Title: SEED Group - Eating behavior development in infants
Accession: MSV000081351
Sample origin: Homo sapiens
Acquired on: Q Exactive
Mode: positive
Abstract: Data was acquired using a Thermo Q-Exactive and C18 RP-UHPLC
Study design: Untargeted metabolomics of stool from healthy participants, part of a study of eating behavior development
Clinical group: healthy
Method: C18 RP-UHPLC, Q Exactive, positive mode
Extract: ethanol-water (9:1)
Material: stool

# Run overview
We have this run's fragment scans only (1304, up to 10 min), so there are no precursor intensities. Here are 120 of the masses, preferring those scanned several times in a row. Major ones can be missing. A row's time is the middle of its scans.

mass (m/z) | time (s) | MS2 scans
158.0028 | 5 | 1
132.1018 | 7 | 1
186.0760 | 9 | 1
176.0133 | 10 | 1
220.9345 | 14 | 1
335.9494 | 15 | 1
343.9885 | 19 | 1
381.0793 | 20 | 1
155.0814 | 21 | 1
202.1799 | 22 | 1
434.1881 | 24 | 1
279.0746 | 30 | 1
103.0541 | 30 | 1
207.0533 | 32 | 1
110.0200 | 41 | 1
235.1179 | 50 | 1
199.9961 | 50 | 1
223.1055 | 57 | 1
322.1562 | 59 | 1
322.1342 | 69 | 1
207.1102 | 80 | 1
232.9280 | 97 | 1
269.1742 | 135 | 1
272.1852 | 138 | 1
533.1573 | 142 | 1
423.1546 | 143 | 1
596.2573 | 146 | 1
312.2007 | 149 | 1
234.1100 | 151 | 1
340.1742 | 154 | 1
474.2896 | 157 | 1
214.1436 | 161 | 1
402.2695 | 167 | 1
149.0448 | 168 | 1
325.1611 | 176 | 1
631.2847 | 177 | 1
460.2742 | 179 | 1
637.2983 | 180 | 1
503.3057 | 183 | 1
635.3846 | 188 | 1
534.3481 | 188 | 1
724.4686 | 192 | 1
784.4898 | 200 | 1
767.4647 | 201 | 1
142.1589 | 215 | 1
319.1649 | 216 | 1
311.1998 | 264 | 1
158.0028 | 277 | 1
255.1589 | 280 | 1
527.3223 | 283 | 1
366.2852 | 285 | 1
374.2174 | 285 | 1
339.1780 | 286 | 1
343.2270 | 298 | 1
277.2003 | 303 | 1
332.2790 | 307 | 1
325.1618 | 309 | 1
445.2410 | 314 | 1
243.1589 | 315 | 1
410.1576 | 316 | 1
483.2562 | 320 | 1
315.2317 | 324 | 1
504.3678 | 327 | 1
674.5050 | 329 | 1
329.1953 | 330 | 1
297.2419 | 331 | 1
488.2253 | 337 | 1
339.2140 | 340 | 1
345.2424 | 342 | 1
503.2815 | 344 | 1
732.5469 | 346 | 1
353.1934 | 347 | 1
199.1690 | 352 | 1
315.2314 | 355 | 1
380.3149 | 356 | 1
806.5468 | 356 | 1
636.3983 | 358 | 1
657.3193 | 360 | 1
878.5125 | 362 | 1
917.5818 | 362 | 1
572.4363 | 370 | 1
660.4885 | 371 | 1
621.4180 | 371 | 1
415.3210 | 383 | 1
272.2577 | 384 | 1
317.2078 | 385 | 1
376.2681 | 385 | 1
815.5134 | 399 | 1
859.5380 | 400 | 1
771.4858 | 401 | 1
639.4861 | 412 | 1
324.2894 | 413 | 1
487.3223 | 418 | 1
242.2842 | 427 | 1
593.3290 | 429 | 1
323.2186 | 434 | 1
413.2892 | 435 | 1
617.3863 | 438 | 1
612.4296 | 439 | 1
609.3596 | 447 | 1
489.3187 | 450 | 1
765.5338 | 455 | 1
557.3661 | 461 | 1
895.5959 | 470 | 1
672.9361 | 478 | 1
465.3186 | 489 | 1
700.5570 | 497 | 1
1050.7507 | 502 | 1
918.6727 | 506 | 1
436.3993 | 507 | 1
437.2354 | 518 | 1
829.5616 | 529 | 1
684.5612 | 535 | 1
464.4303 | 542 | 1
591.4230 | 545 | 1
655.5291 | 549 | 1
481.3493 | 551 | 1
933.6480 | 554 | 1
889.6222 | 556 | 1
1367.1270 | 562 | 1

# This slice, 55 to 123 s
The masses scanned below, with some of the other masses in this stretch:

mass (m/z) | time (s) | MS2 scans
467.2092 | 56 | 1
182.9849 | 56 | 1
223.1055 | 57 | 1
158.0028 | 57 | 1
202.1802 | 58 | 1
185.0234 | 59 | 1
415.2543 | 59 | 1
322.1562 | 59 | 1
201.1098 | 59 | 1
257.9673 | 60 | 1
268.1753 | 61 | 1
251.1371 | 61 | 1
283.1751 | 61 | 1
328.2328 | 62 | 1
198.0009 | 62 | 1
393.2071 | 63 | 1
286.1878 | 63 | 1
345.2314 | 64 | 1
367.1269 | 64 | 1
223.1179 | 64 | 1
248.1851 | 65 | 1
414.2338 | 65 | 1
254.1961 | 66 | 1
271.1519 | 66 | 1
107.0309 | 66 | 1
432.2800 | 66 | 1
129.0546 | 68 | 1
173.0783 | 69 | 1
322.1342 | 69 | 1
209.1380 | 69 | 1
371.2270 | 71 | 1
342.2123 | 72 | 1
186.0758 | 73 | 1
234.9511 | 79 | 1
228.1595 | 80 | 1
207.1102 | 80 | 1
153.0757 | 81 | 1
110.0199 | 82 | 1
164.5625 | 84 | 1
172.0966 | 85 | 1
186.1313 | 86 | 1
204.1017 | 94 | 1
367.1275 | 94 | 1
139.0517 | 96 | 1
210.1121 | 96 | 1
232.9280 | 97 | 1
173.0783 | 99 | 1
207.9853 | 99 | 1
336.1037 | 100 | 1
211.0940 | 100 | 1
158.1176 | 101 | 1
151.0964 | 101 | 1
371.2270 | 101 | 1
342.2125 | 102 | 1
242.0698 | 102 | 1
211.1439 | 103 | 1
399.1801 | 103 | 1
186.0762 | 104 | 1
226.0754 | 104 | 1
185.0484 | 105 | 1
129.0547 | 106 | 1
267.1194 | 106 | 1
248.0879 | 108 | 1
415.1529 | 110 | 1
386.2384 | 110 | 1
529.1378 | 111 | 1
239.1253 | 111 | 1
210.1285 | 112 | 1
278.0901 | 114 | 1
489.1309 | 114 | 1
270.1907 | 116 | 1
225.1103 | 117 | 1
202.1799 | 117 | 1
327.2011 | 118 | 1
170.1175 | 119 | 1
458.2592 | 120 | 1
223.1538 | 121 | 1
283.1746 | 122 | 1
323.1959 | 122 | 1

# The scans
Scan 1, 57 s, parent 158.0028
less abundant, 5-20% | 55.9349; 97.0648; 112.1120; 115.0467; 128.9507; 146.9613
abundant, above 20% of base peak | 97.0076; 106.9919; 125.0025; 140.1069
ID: No annotation.

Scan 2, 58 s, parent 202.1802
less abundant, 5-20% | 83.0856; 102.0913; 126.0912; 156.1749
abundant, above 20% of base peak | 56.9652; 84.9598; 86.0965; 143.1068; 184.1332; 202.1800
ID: Tentative composition C11H24NO2+. Estimated probability 0.63.
Peak formulas, by exact mass: 202.1800: C11H24NO2+ (precursor) | 156.1749: C10H22N+ (CH2O2 lost) | 143.1068: C8H15O2+ (C3H9N lost) | 102.0913: C5H12NO+ | 86.0965: C5H12N+ | 83.0856: C6H11+

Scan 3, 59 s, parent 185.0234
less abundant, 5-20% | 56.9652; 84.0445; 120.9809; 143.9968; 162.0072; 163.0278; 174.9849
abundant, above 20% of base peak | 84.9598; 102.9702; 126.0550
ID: Reads as calcium adduct ion (CaC5H9N2O3+). A better scan would help confirm this. Estimated probability 0.91.

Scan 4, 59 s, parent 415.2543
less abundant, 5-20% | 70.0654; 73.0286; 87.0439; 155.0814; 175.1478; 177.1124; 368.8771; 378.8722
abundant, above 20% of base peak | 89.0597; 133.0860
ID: Small ions: 89.0597 C4H9O2+, 87.0439 C4H7O2+, 73.0286 C3H5O2+, 70.0654 C4H8N+. Formula candidates: C19H35N4O6+ 0.09.

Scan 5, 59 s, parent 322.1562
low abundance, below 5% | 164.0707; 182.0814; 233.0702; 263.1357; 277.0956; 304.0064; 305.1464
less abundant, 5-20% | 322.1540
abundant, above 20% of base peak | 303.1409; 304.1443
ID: Tentative composition C16H24N3O2S+. A better scan would help confirm this. Estimated probability 0.67.
Candidates for C16H23N3O2S [M+H]+, with the chance of each: CCCCOCC(O)CCc1n[nH]c(=S)n1-c1ccccc1: 0.24 | something else: 0.76
Peak formulas, by exact mass: 303.1409: C16H21N3OS+•

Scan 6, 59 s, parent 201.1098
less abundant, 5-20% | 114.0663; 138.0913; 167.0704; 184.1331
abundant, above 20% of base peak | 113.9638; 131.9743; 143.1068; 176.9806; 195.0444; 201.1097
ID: No confident match or formula.

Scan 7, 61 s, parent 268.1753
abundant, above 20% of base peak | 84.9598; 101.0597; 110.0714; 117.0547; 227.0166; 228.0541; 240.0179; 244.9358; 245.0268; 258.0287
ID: Tentative composition C11H26NO6+. Another ion of the same compound would help confirm this. Some main peaks are unassigned, so the spectrum may be mixed.

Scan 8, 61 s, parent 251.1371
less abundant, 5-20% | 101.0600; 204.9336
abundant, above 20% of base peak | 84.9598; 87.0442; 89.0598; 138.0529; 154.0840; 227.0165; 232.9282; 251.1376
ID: Likely formula C11H20N2O3 ([M+Na]+, ion C11H20N2NaO3+). A better scan would help confirm this. Estimated probability 0.71.
Peak formulas, by exact mass: 251.1376: C11H20N2NaO3+ (precursor) | 154.0840: C6H13NNaO2+ (C5H7NO lost) | 138.0529: C5H9NNaO2+ | 101.0600: C5H9O2+ | 87.0442: C4H7O2+

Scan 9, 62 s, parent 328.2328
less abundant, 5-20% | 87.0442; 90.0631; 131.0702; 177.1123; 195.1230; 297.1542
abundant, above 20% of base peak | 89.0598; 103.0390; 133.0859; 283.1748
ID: Likely formula C14H30O7 ([M+NH4]+, ion C14H34NO7+). Estimated probability 0.88. Class: Organooxygen compounds.
Candidates for C14H30O7 [M+NH4]+, with the chance of each: CCOCCOCCOCCOCCOCCOCCO: 0.38 | CCC(O)COCCOCCOCCOCCOCCO: 0.04 | something else: 0.58
Peak formulas, by exact mass: 283.1748: C12H27O7+ (C2H7N lost) | 195.1230: C8H19O5+ | 177.1123: C8H17O4+ | 131.0702: C6H11O3+ | 103.0390: C4H7O3+ | 89.0598: C4H9O2+ | 87.0442: C4H7O2+

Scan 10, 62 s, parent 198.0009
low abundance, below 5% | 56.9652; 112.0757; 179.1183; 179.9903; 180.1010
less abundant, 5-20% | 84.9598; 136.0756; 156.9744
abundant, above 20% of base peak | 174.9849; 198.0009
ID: Reads as calcium adduct ion (CaC5H8N3OS+). Estimated probability 0.62.

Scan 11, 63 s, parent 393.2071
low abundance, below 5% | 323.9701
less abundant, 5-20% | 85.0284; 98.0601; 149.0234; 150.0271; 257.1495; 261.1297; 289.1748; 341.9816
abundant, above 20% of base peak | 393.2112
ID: Small ions: 98.0601 C5H8NO+, 85.0284 C4H5O2+.

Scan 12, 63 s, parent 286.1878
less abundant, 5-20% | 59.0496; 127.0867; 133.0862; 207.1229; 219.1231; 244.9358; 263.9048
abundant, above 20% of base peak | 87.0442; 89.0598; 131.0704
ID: Likely formula C11H24O7 ([M+NH4]+, ion C11H28NO7+). Estimated probability 0.88.
Candidates for C11H24O7 [M+NH4]+, with the chance of each: COC(O)COCCOCCOCCOCCO: 0.11 | something else: 0.89
Peak formulas, by exact mass: 219.1231: C10H19O5+ | 207.1229: C9H19O5+ | 131.0704: C6H11O3+ | 89.0598: C4H9O2+ | 87.0442: C4H7O2+ | 59.0496: C3H7O+

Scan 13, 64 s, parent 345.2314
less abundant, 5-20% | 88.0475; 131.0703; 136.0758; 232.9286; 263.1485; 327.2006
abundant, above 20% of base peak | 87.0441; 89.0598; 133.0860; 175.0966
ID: Tentatively heptaethylene glycol, OCCOCCOCCOCCOCCOCCOCCO (C14H30O8, [M+NH4]+). What was isolated is the M+1 isotope of that ion. Estimated probability 0.66.

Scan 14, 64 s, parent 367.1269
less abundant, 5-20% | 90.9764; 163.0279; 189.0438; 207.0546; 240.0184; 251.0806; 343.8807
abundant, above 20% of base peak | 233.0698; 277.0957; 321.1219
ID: Tentative composition C18H20N2NaO5+. Another ion of the same compound would help confirm this. Estimated probability 0.59.
Peak formulas, by exact mass: 321.1219: C17H18N2NaO3+ (CH2O2 lost) | 251.0806: C15H11N2O2+ | 207.0546: C13H7N2O+

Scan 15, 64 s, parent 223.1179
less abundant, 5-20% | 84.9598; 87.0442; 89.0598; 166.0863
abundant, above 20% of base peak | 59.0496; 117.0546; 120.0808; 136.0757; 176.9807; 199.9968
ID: Small ions: 136.0757 C8H10NO+, 120.0808 C8H10N+, 117.0546 C5H9O3+, 89.0598 C4H9O2+, 87.0442 C4H7O2+, 59.0496 C3H7O+.

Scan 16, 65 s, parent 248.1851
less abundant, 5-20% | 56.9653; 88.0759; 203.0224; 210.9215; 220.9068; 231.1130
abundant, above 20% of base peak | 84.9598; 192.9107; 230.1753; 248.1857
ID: Tentative composition C12H26NO4+.

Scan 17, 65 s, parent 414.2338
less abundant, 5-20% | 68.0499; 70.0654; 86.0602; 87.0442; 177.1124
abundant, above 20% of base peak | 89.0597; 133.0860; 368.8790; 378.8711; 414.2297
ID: Tentative composition C17H36NO10+. Estimated probability 0.56.
Peak formulas, by exact mass: 414.2297: C17H36NO10+ (precursor) | 177.1124: C8H17O4+ | 89.0597: C4H9O2+ | 87.0442: C4H7O2+ | 86.0602: C4H8NO+ | 70.0654: C4H8N+ | 68.0499: C4H6N+

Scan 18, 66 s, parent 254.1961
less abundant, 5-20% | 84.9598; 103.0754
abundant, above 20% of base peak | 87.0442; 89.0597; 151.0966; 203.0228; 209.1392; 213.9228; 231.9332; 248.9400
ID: Tentative composition C11H28NO5+. A better scan would help confirm this. Some main peaks are unassigned, so the spectrum may be mixed.

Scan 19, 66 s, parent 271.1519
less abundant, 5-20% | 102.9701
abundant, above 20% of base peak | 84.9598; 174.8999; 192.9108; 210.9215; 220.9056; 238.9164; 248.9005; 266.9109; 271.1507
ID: Likely inorganic or metal-containing ion. Estimated probability 0.80.

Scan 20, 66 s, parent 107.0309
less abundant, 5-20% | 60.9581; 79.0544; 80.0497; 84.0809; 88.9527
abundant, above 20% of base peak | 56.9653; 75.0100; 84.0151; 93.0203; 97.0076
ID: Unknown.

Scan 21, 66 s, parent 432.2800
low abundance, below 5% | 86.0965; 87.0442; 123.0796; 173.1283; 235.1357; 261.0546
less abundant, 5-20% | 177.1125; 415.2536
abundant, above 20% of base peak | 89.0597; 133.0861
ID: Likely Nonaethylene glycol, OCCOCCOCCOCCOCCOCCOCCOCCOCCO (C18H38O10, [M+NH4]+). Estimated probability 0.87.
Candidates for C18H38O10 [M+NH4]+, with the chance of each: Nonaethylene glycol, OCCOCCOCCOCCOCCOCCOCCOCCOCCO: 0.87 | something else: 0.13
Peak formulas, by exact mass: 415.2536: C18H39O10+ (NH3 lost) | 177.1125: C8H17O4+ from *CCOCCOCCOCCO | 89.0597: C4H9O2+ from *CCOCCO

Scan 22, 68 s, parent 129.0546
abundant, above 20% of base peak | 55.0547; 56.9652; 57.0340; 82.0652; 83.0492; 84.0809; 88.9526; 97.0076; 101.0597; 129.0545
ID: Mass differences fit CO to 101.0597, CH2O2 to 83.0492, C2H2O3 to 55.0547. Small ions: 101.0597 C5H9O2+, 83.0492 C5H7O+, 57.0340 C3H5O+, 55.0547 C4H7+.

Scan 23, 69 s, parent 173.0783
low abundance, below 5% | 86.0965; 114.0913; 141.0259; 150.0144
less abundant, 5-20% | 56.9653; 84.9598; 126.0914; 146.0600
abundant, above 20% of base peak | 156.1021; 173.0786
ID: Unknown.

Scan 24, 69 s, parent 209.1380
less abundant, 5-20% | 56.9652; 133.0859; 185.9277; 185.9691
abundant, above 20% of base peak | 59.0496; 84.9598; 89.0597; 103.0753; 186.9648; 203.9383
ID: Likely COCCOCCOCCOCCO (C9H20O5, [M+H]+). Estimated probability 0.74. Class: Organooxygen compounds.
Candidates for C9H20O5 [M+H]+, with the chance of each: COCCOCCOCCOCCO: 0.74 | something else: 0.26
Peak formulas, by exact mass: 103.0753: C5H11O2+ from *CCOCCOC | 89.0597: C4H9O2+ | 59.0496: C3H7O+

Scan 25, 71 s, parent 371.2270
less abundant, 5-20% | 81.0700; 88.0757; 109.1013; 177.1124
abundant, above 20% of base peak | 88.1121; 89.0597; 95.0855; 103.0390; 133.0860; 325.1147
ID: Likely Octaethylene glycol, OCCOCCOCCOCCOCCOCCOCCOCCO (C16H34O9, [M+H]+). Estimated probability 0.79.
Candidates for C16H34O9 [M+H]+, with the chance of each: Octaethylene glycol, OCCOCCOCCOCCOCCOCCOCCOCCO: 0.79 | something else: 0.21
Peak formulas, by exact mass: 177.1124: C8H17O4+ from *CCOCCOCCOCCO | 109.1013: C8H13+ | 103.0390: C4H7O3+ | 95.0855: C7H11+ | 89.0597: C4H9O2+ from *CCOCCO | 81.0700: C6H9+

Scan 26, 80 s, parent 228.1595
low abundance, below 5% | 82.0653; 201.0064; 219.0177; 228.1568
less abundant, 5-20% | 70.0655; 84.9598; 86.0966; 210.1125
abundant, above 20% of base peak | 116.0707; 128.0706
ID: Likely formula C12H21NO3 ([M+H]+, ion C12H22NO3+). Estimated probability 0.91.
Peak formulas, by exact mass: 228.1568: C12H22NO3+ (precursor) | 128.0706: C6H10NO2+ | 116.0707: C5H10NO2+ | 86.0966: C5H12N+ | 70.0655: C4H8N+

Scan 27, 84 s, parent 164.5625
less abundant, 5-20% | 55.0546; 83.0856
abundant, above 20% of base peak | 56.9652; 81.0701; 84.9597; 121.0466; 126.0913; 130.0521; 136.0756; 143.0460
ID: No confident match or formula.

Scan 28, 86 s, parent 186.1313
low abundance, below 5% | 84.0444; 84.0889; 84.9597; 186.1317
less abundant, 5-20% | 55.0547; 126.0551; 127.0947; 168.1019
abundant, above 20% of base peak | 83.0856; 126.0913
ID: Small ions: 83.0856 C6H11+, 55.0547 C4H7+.

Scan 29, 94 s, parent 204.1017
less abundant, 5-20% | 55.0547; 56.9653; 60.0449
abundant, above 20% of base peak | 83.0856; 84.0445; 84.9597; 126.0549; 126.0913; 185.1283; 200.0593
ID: Tentative composition C12H14NO2+.

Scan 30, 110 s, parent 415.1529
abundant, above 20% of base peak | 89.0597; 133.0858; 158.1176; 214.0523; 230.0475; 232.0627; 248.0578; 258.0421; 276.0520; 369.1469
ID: Mass differences fit CH2O2 to 369.1469. Formula candidates: C18H27N2O7S+ 0.66. Top candidate: [M+H]+ of C18H26N2O7S. Assuming C18H27N2O7S+: peaks explained: 369.1469 C17H25N2O5S+, 258.0421 C10H12NO5S+, 248.0578 C9H14NO5S+, 232.0627 C9H14NO4S+, 230.0475 C9H12NO4S+, 158.1176 C8H16NO2+, 89.0597 C4H9O2+.

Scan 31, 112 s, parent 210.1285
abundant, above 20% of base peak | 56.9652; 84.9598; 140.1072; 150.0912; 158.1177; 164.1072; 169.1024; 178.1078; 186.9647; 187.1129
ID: No annotation.

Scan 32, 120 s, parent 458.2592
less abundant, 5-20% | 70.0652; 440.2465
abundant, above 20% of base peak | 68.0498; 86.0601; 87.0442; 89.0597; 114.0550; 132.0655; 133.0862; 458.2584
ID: Tentative composition C19H40NO11+. Estimated probability 0.79.
Peak formulas, by exact mass: 458.2584: C19H40NO11+ (precursor) | 132.0655: C5H10NO3+ | 114.0550: C5H8NO2+ | 89.0597: C4H9O2+ | 87.0442: C4H7O2+ | 86.0601: C4H8NO+ | 70.0652: C4H8N+ | 68.0498: C4H6N+

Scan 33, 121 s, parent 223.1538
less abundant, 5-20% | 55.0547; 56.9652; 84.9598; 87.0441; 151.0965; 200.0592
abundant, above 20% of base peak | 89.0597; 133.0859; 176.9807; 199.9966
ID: Likely formula C10H22O5 ([M+H]+, ion C10H23O5+). Estimated probability 0.99.
Peak formulas, by exact mass: 151.0965: C6H15O4+ (C4H8O lost) | 89.0597: C4H9O2+ | 87.0441: C4H7O2+ | 55.0547: C4H7+

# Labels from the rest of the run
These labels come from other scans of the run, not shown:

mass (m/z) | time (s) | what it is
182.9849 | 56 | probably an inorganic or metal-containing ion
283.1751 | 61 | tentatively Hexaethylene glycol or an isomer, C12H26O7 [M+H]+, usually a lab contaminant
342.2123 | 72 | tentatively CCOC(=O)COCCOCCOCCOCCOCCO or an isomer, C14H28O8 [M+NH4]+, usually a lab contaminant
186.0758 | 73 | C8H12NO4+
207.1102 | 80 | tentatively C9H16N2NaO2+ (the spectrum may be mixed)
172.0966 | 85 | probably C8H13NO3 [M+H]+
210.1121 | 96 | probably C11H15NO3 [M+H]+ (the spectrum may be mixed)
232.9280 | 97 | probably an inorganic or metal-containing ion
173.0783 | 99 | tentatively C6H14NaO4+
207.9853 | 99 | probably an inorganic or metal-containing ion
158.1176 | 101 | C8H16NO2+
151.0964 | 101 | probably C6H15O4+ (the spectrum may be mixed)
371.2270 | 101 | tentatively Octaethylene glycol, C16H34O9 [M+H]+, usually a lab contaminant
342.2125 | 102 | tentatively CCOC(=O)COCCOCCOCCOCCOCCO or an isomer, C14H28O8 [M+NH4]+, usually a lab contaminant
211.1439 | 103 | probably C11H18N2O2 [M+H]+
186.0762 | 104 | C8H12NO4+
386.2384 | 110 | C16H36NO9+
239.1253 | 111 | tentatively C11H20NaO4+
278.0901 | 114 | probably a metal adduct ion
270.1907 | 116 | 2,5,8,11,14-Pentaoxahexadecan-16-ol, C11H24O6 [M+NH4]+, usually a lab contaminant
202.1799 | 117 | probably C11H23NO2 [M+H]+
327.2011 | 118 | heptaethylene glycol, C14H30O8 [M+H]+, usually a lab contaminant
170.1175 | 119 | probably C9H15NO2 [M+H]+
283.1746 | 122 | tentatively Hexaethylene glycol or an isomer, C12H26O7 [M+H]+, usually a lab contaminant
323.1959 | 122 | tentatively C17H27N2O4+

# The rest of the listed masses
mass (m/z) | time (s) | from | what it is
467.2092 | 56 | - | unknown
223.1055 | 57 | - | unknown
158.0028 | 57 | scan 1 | unknown
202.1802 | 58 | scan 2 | tentatively C11H24NO2+
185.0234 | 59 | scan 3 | probably a calcium adduct ion
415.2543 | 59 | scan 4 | unknown
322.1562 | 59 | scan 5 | tentatively C16H24N3O2S+
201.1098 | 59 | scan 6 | unknown
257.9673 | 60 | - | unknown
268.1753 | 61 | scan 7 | tentatively C11H26NO6+ (the spectrum may be mixed)
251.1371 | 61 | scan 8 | probably C11H20N2O3 [M+Na]+
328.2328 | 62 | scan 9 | probably C14H30O7 [M+NH4]+
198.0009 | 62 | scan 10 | probably a calcium adduct ion
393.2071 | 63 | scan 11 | unknown
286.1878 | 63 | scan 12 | probably C11H24O7 [M+NH4]+
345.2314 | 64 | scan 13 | perhaps an isotope peak of C14H34NO8+
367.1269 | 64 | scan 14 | tentatively C18H20N2NaO5+
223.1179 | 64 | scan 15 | unknown
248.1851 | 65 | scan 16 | tentatively C12H26NO4+
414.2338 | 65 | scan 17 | tentatively C17H36NO10+
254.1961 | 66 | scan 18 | tentatively C11H28NO5+ (the spectrum may be mixed)
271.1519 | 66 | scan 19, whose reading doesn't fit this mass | unknown
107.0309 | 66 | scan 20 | unknown
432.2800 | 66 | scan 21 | likely Nonaethylene glycol, C18H38O10 [M+NH4]+, usually a lab contaminant
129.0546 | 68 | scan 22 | unknown
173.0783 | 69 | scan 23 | unknown
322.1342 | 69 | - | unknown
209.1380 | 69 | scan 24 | likely COCCOCCOCCOCCO, C9H20O5 [M+H]+, usually a lab contaminant
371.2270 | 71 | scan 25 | likely Octaethylene glycol, C16H34O9 [M+H]+, usually a lab contaminant
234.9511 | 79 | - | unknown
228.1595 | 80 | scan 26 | probably C12H21NO3 [M+H]+
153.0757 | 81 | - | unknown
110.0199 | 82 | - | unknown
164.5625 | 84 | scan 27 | unknown
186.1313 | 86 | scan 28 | unknown
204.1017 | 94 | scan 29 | tentatively C12H14NO2+
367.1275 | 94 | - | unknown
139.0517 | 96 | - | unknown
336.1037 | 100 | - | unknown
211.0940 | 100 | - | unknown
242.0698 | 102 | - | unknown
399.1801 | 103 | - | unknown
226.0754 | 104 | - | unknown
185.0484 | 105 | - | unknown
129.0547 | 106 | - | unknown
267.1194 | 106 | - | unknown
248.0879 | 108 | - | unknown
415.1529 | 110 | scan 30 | unknown
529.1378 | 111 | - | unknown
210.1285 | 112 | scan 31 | unknown
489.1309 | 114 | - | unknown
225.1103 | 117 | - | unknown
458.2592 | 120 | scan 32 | tentatively C19H40NO11+
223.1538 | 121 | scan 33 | probably C10H22O5 [M+H]+